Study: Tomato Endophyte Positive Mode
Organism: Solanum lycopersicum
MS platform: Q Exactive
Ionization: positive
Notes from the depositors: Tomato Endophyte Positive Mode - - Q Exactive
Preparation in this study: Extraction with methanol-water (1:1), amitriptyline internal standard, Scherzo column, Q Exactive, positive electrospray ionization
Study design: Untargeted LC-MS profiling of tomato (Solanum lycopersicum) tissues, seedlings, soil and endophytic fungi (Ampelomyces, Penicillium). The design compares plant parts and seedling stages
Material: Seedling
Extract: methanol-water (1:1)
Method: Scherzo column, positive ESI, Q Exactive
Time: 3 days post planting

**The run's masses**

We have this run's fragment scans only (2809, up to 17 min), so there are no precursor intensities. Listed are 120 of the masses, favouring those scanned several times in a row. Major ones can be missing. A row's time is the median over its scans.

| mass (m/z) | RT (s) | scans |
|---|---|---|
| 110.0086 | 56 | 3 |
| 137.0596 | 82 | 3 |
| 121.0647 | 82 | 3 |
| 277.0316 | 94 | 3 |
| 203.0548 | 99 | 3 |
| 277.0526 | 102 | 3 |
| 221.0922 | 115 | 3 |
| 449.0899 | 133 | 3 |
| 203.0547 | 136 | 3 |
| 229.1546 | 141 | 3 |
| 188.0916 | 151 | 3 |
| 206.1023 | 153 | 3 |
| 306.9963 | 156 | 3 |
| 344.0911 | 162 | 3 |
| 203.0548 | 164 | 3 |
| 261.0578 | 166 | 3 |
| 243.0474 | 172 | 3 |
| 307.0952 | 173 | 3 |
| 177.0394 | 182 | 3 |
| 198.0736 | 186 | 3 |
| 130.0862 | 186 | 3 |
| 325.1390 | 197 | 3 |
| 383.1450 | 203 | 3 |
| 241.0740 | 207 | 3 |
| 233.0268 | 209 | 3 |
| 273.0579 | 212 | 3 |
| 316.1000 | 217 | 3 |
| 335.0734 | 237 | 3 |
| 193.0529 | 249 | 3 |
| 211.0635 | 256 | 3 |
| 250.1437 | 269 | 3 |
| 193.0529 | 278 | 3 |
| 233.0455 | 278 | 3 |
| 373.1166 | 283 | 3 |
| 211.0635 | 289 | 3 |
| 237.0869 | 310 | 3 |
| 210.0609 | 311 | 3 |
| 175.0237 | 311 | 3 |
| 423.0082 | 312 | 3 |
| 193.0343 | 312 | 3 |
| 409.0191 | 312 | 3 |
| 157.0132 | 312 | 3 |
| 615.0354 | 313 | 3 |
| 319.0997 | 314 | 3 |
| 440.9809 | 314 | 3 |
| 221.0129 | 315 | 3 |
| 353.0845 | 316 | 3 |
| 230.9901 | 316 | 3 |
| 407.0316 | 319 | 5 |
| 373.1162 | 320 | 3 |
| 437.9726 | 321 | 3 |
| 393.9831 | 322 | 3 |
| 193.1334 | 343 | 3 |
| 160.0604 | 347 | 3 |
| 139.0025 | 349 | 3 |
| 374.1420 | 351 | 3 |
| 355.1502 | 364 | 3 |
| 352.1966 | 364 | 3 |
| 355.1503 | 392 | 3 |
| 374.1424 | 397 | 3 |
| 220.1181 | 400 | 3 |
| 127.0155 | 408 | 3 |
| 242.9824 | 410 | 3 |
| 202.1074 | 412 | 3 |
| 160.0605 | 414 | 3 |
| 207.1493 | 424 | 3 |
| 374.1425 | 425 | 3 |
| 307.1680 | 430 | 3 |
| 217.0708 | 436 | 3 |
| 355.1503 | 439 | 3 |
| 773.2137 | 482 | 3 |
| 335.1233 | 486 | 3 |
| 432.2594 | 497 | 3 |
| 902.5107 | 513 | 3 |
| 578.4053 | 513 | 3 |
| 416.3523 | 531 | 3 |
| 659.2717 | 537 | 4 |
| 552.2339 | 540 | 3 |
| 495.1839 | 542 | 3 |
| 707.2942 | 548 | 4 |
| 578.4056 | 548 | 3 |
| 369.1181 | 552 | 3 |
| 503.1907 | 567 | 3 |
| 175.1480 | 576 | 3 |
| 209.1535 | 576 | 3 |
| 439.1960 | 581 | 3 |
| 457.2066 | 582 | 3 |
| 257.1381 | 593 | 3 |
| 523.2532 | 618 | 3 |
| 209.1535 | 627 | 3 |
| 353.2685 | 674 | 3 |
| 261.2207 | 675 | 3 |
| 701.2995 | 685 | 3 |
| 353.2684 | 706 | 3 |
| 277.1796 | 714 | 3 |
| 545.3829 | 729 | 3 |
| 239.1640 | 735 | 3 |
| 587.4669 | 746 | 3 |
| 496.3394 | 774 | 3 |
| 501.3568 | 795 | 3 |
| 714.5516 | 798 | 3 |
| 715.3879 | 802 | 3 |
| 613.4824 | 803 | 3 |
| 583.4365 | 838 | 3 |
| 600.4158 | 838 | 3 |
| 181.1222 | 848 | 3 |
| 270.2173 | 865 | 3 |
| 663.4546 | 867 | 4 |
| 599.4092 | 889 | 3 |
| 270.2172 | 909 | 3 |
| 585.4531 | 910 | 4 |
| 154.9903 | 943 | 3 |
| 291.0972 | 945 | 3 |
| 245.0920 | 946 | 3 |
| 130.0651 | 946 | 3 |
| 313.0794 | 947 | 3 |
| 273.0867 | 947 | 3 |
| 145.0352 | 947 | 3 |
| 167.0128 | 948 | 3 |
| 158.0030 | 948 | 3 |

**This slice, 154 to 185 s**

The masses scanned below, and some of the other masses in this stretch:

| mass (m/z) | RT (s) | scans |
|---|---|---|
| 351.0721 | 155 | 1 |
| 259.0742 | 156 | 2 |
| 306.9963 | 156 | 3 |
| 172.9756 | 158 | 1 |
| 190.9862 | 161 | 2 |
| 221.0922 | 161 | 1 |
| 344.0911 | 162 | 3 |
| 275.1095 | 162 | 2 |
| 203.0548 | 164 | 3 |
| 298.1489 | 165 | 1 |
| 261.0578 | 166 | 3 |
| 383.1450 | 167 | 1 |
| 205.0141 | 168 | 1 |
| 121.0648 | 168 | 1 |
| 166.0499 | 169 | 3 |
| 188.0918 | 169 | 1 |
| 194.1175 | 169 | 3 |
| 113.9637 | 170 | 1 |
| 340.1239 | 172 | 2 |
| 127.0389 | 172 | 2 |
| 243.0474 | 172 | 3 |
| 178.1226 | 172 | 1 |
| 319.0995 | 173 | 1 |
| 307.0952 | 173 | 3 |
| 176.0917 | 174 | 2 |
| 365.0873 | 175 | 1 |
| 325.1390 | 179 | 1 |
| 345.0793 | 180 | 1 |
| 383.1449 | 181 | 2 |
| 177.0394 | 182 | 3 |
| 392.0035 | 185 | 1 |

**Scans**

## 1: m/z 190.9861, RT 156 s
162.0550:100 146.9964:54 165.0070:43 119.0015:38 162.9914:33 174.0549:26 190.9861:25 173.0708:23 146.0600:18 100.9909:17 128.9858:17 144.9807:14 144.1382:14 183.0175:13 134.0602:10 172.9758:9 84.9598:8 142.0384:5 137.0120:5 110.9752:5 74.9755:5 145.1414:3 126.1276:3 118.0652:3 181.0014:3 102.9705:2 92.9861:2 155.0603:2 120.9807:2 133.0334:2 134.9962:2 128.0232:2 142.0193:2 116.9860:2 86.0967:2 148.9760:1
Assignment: Probably not a sample metabolite as such: calcium adduct ion, CaC4H7O6+. This scan alone may not settle the call.

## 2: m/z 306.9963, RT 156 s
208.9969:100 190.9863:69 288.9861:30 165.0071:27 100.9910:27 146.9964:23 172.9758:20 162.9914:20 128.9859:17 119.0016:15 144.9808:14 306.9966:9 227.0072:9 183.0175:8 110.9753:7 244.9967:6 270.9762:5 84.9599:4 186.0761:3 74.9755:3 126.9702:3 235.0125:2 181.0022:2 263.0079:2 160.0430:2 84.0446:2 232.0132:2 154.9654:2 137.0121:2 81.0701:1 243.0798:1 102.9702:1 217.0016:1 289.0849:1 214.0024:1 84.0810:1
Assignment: Probably not a sample metabolite as such: calcium adduct ion, CaC8H11O10+.

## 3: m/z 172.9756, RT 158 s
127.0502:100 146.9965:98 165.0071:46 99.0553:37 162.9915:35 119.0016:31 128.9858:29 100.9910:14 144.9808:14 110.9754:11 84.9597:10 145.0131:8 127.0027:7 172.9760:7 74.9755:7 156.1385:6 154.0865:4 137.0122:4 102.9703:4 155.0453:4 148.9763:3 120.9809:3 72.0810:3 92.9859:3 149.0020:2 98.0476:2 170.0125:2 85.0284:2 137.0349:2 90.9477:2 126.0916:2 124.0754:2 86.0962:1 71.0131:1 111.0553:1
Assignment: Probably not a sample metabolite as such: calcium adduct ion, CaC4H5O5+.

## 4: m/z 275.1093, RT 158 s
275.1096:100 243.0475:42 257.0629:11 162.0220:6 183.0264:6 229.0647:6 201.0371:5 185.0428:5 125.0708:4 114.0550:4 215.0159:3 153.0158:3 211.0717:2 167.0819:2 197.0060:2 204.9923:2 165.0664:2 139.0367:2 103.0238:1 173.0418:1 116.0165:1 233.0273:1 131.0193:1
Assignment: The ion is C10H20NaO7+. This scan alone may not settle the call.

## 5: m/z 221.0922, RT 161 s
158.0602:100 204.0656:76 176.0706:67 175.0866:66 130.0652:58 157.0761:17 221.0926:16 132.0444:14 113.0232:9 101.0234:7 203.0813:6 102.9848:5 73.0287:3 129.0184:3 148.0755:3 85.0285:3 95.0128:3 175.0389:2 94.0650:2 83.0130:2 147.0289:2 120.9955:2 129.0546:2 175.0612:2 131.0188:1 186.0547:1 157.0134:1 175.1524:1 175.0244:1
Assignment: Tentatively Oxindolylalanine, NC(CC1C(=O)Nc2ccccc21)C(=O)O (C11H12N2O3, [M+H]+).
Ranked candidates for C11H12N2O3 [M+H]+: Oxindolylalanine, NC(CC1C(=O)Nc2ccccc21)C(=O)O, p=0.59; 2-amino-3-(5-hydroxy-1H-indol-4-yl)propanoic acid, NC(Cc1c(O)ccc2[nH]ccc12)C(=O)O, p=0.04; 3-(4-oxo-2,3-dihydro-1H-quinazolin-2-yl)propanoic acid, O=C(O)CCC1NC(=O)c2ccccc2N1, p=0.03; none of these, p=0.34
Fragment ions: 101.0234 C4H5O3+; 113.0232 C5H5O3+; 130.0652 C9H8N+ (loss of C2H5NO3); 132.0444 C8H6NO+ (loss of C3H7NO2); 157.0761 C10H9N2+ (loss of CH2O2 + H2O); 158.0602 C10H8NO+ (loss of CH5NO2); 175.0866 C10H11N2O+ (loss of CH2O2); 176.0706 C10H10NO2+ (loss of CH3NO); 203.0813 C11H11N2O2+ (loss of H2O); 204.0656 C11H10NO3+ (loss of NH3); 221.0926 precursor

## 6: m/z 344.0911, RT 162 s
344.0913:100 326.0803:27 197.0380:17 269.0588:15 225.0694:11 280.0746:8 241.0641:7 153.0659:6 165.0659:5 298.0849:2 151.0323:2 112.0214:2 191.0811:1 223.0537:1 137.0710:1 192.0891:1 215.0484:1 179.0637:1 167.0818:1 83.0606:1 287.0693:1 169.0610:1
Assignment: Likely formula C13H17N3O6S ([M+H]+, ion C13H18N3O6S+).
Fragment ions: 112.0214 C5H6NS+; 151.0323 C7H7N2S+; 153.0659 C7H9N2O2+; 165.0659 C8H9N2O2+; 191.0811 C10H11N2O2+; 197.0380 C8H9N2O2S+; 223.0537 C10H11N2O2S+; 225.0694 C10H13N2O2S+; 241.0641 C10H13N2O3S+; 269.0588 C11H13N2O4S+ (loss of C2H5NO2); 280.0746 C12H14N3O3S+ (loss of CH2O2 + H2O); 298.0849 C12H16N3O4S+ (loss of CH2O2); 326.0803 C13H16N3O5S+ (loss of H2O); 344.0913 precursor

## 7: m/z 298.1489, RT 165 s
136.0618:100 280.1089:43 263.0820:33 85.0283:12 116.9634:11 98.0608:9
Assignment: By mass alone: 85.0283 C4H5O2+. No formula scored well. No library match.

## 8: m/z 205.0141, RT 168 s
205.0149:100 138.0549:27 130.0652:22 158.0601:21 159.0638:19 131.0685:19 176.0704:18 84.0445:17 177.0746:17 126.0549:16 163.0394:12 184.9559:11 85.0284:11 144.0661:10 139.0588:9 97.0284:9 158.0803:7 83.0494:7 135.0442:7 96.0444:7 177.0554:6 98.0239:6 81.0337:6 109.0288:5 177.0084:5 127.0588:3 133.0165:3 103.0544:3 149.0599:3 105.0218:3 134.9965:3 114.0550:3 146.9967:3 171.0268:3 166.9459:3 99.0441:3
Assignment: By mass alone: 138.0549 C7H8NO2+, 126.0549 C6H8NO2+, 98.0239 C4H4NO2+. No formula scored well. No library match.

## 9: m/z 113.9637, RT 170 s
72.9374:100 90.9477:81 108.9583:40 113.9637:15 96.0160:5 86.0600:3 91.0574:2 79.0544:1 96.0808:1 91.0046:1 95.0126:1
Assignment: Probably not a sample metabolite as such: iron adduct ion, FeC2H4NO+.

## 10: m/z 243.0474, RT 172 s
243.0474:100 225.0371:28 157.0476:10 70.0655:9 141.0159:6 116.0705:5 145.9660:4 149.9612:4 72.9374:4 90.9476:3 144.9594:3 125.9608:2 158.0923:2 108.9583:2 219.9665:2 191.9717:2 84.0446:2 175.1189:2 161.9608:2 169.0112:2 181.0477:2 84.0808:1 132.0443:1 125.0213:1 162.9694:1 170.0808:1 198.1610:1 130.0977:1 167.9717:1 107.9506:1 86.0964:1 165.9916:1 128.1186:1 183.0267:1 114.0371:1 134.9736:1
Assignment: Neutral losses: H2O to 225.0371, C3H2O3 to 157.0476. By mass alone: 84.0446 C4H6NO+. No formula scored well. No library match.

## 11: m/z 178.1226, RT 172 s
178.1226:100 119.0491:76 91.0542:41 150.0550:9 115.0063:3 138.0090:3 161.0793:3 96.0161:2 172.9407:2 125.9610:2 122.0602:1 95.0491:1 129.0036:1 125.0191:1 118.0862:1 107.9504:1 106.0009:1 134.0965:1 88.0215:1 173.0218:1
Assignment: The ion is C11H16NO+.
Ranked candidates for C11H16NO [M]+: [(E)-2-(4-hydroxyphenyl)ethenyl]-trimethylazanium, C[N+](C)(C)C=Cc1ccc(O)cc1, p=0.12; trimethyl(phenacyl)azanium, C[N+](C)(C)CC(=O)c1ccccc1, p=0.10; trimethyl-(4-methylbenzoyl)azanium, Cc1ccc(C(=O)[N+](C)(C)C)cc1, p=0.06; (2-formylphenyl)methyl-trimethylazanium, C[N+](C)(C)Cc1ccccc1C=O, p=0.05; none of these, p=0.67
Fragment ions: 91.0542 C7H7+ (loss of C4H9NO); 119.0491 C8H7O+ (loss of C3H9N); 178.1226 precursor

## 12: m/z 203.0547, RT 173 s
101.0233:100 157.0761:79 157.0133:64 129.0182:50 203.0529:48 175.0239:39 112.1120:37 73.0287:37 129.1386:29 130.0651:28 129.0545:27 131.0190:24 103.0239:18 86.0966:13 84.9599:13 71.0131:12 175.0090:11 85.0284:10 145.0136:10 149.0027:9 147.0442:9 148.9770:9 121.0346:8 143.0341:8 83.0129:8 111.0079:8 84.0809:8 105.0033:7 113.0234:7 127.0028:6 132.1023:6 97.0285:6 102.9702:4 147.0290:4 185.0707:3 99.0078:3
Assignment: Neutral losses: C2H4 to 175.0239, C2H6O to 157.0133, C2H2O3 to 129.0545, C5H8O4 to 71.0131. By mass alone: 157.0133 C6H5O5+, 145.0136 C5H5O5+, 143.0341 C6H7O4+, 129.0545 C6H9O3+, 129.0182 C5H5O4+, 127.0028 C5H3O4+, 113.0234 C5H5O3+, 111.0079 C5H3O3+, 101.0233 C4H5O3+, 97.0285 C5H5O2+, 85.0284 C4H5O2+, 83.0129 C4H3O2+, 73.0287 C3H5O2+, 71.0131 C3H3O2+. No formula scored well. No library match.

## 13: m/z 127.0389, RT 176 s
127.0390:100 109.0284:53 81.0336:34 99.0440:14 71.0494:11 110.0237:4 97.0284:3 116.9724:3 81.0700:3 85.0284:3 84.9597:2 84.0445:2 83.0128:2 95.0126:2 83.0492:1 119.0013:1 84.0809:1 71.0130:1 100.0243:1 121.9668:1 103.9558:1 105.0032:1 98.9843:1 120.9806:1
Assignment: Level 3: related to the [M+H]+ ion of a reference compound, Cc1cc(O)c(C)o1, with +O -H2 (+13.9793 Da). (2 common, 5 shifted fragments) Likely C6H6O3, observed as [M+H]+. The scaffold is a hypothesis.
Fragment ions: 71.0130 C3H3O2+ (loss of C3H4O); 71.0494 C4H7O+ (loss of C2O2); 81.0336 C5H5O+ (loss of CH2O2); 83.0128 C4H3O2+ (loss of C2H4O); 85.0284 C4H5O2+ (loss of C2H2O); 99.0440 C5H7O2+ (loss of CO); 109.0284 C6H5O2+ (loss of H2O); 127.0390 precursor

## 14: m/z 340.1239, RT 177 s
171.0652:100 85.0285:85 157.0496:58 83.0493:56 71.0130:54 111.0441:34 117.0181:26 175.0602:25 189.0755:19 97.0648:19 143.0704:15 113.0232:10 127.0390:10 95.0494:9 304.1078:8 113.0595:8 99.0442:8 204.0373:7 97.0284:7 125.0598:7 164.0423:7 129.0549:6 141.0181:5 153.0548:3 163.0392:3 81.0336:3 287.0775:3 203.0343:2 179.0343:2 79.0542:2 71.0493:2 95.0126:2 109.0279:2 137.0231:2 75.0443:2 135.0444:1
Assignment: Likely formula C12H18O10 ([M+NH4]+, ion C12H22NO10+).
Ranked candidates for C12H18O10 [M+NH4]+: Lepidimoic acid, CC1OC(O)C(OC2OC(C(=O)O)=CC(O)C2O)C(O)C1O, p=0.17; CC(O)C(O)C(O)C(C=O)OC1OC(C(=O)O)=CC(O)C1O, p=0.03; none of these, p=0.80
Fragment ions: 71.0130 C3H3O2+; 83.0493 C5H7O+; 85.0285 C4H5O2+; 95.0494 C6H7O+; 97.0284 C5H5O2+; 97.0648 C6H9O+; 99.0442 C5H7O2+; 111.0441 C6H7O2+; 113.0232 C5H5O3+; 113.0595 C6H9O2+; 117.0181 C4H5O4+; 125.0598 C7H9O2+; 127.0390 C6H7O3+; 129.0549 C6H9O3+; 141.0181 C6H5O4+; 143.0704 C7H11O3+; 157.0496 C7H9O4+; 171.0652 C8H11O4+; 175.0602 C7H11O5+; 189.0755 C8H13O5+

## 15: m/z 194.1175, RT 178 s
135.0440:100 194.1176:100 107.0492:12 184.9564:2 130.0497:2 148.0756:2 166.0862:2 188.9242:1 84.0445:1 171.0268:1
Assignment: The ion is C11H16NO2+.
Fragment ions: 107.0492 C7H7O+ (loss of C4H9NO); 135.0440 C8H7O2+ (loss of C3H9N); 194.1176 precursor

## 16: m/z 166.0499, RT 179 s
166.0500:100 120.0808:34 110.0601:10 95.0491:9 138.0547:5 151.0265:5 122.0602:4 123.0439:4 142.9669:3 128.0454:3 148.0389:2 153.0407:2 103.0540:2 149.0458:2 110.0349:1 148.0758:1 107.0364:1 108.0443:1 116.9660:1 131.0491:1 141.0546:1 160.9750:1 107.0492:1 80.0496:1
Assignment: Likely formula C8H7NO3 ([M+H]+, ion C8H8NO3+).
Ranked candidates for C8H7NO3 [M+H]+: Coixol, COc1ccc2nc(O)oc2c1, p=0.45; 5-methoxy-3H-1,3-benzoxazol-2-one, COc1ccc2oc(=O)[nH]c2c1, p=0.11; none of these, p=0.44
Fragment ions: 95.0491 C6H7O+ (loss of C2HNO2); 110.0601 C6H8NO+ (loss of C2O2); 122.0602 C7H8NO+ (loss of CO2); 123.0439 C7H7O2+ (loss of HNCO); 138.0547 C7H8NO2+ (loss of CO); 148.0389 C8H6NO2+ (loss of H2O); 151.0265 C7H5NO3+•; 166.0500 precursor

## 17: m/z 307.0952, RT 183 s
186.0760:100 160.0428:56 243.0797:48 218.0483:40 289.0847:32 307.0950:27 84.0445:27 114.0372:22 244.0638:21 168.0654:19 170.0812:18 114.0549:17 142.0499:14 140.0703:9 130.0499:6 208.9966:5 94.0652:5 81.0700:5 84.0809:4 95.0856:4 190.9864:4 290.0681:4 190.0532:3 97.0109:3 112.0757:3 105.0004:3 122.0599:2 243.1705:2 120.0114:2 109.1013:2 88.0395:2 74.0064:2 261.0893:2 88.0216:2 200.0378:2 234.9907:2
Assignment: Best ion formula, uncertain: C11H19N2O6S+.
Fragment ions: 81.0700 C6H9+; 84.0445 C4H6NO+; 84.0809 C5H10N+; 94.0652 C6H8N+; 95.0856 C7H11+; 114.0372 C5H8NS+; 114.0549 C5H8NO2+; 130.0499 C5H8NO3+; 140.0703 C7H10NO2+; 142.0499 C6H8NO3+; 160.0428 C6H10NO2S+; 168.0654 C8H10NO3+; 170.0812 C8H12NO3+; 186.0760 C8H12NO4+; 218.0483 C8H12NO4S+ (loss of C3H7NO2); 243.0797 C10H15N2O3S+ (loss of CH2O2 + H2O); 244.0638 C10H14NO4S+ (loss of CH5NO2); 289.0847 C11H17N2O5S+ (loss of H2O); 307.0950 precursor

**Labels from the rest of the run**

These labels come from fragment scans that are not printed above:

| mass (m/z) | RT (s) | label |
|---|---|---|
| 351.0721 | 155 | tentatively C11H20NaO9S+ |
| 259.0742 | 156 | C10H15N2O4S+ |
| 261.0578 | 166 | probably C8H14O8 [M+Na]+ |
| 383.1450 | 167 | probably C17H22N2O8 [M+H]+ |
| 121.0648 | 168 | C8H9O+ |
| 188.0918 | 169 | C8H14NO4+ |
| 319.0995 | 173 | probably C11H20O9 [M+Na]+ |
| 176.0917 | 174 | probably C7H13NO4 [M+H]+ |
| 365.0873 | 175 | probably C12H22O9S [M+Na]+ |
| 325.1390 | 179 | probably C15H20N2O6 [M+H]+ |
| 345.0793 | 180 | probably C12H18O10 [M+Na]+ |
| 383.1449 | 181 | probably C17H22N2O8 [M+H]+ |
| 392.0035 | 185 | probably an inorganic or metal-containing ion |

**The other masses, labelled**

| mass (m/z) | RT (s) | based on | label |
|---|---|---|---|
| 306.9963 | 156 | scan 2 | probably a calcium adduct ion |
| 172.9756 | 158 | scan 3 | probably a calcium adduct ion |
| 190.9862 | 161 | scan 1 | probably a calcium adduct ion |
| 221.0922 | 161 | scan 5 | tentatively Oxindolylalanine, C11H12N2O3 [M+H]+ |
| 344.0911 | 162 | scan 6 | probably C13H17N3O6S [M+H]+ |
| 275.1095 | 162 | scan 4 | probably C10H20NaO7+ |
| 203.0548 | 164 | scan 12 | not assigned |
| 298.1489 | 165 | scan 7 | not assigned |
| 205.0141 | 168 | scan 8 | not assigned |
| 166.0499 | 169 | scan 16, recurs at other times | probably C8H7NO3 [M+H]+ (perhaps background, or a peak's tail) |
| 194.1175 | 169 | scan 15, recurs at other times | C11H16NO2+ (perhaps background, or a peak's tail) |
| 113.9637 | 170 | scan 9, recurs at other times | probably an iron adduct ion (perhaps background, or a peak's tail) |
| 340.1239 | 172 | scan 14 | probably C12H18O10 [M+NH4]+ |
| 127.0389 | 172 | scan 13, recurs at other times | probably C6H6O3 [M+H]+ (perhaps background, or a peak's tail) |
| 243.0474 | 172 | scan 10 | not assigned |
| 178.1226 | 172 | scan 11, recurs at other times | C11H16NO+ (perhaps background, or a peak's tail) |
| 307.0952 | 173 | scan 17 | tentatively C11H19N2O6S+ |
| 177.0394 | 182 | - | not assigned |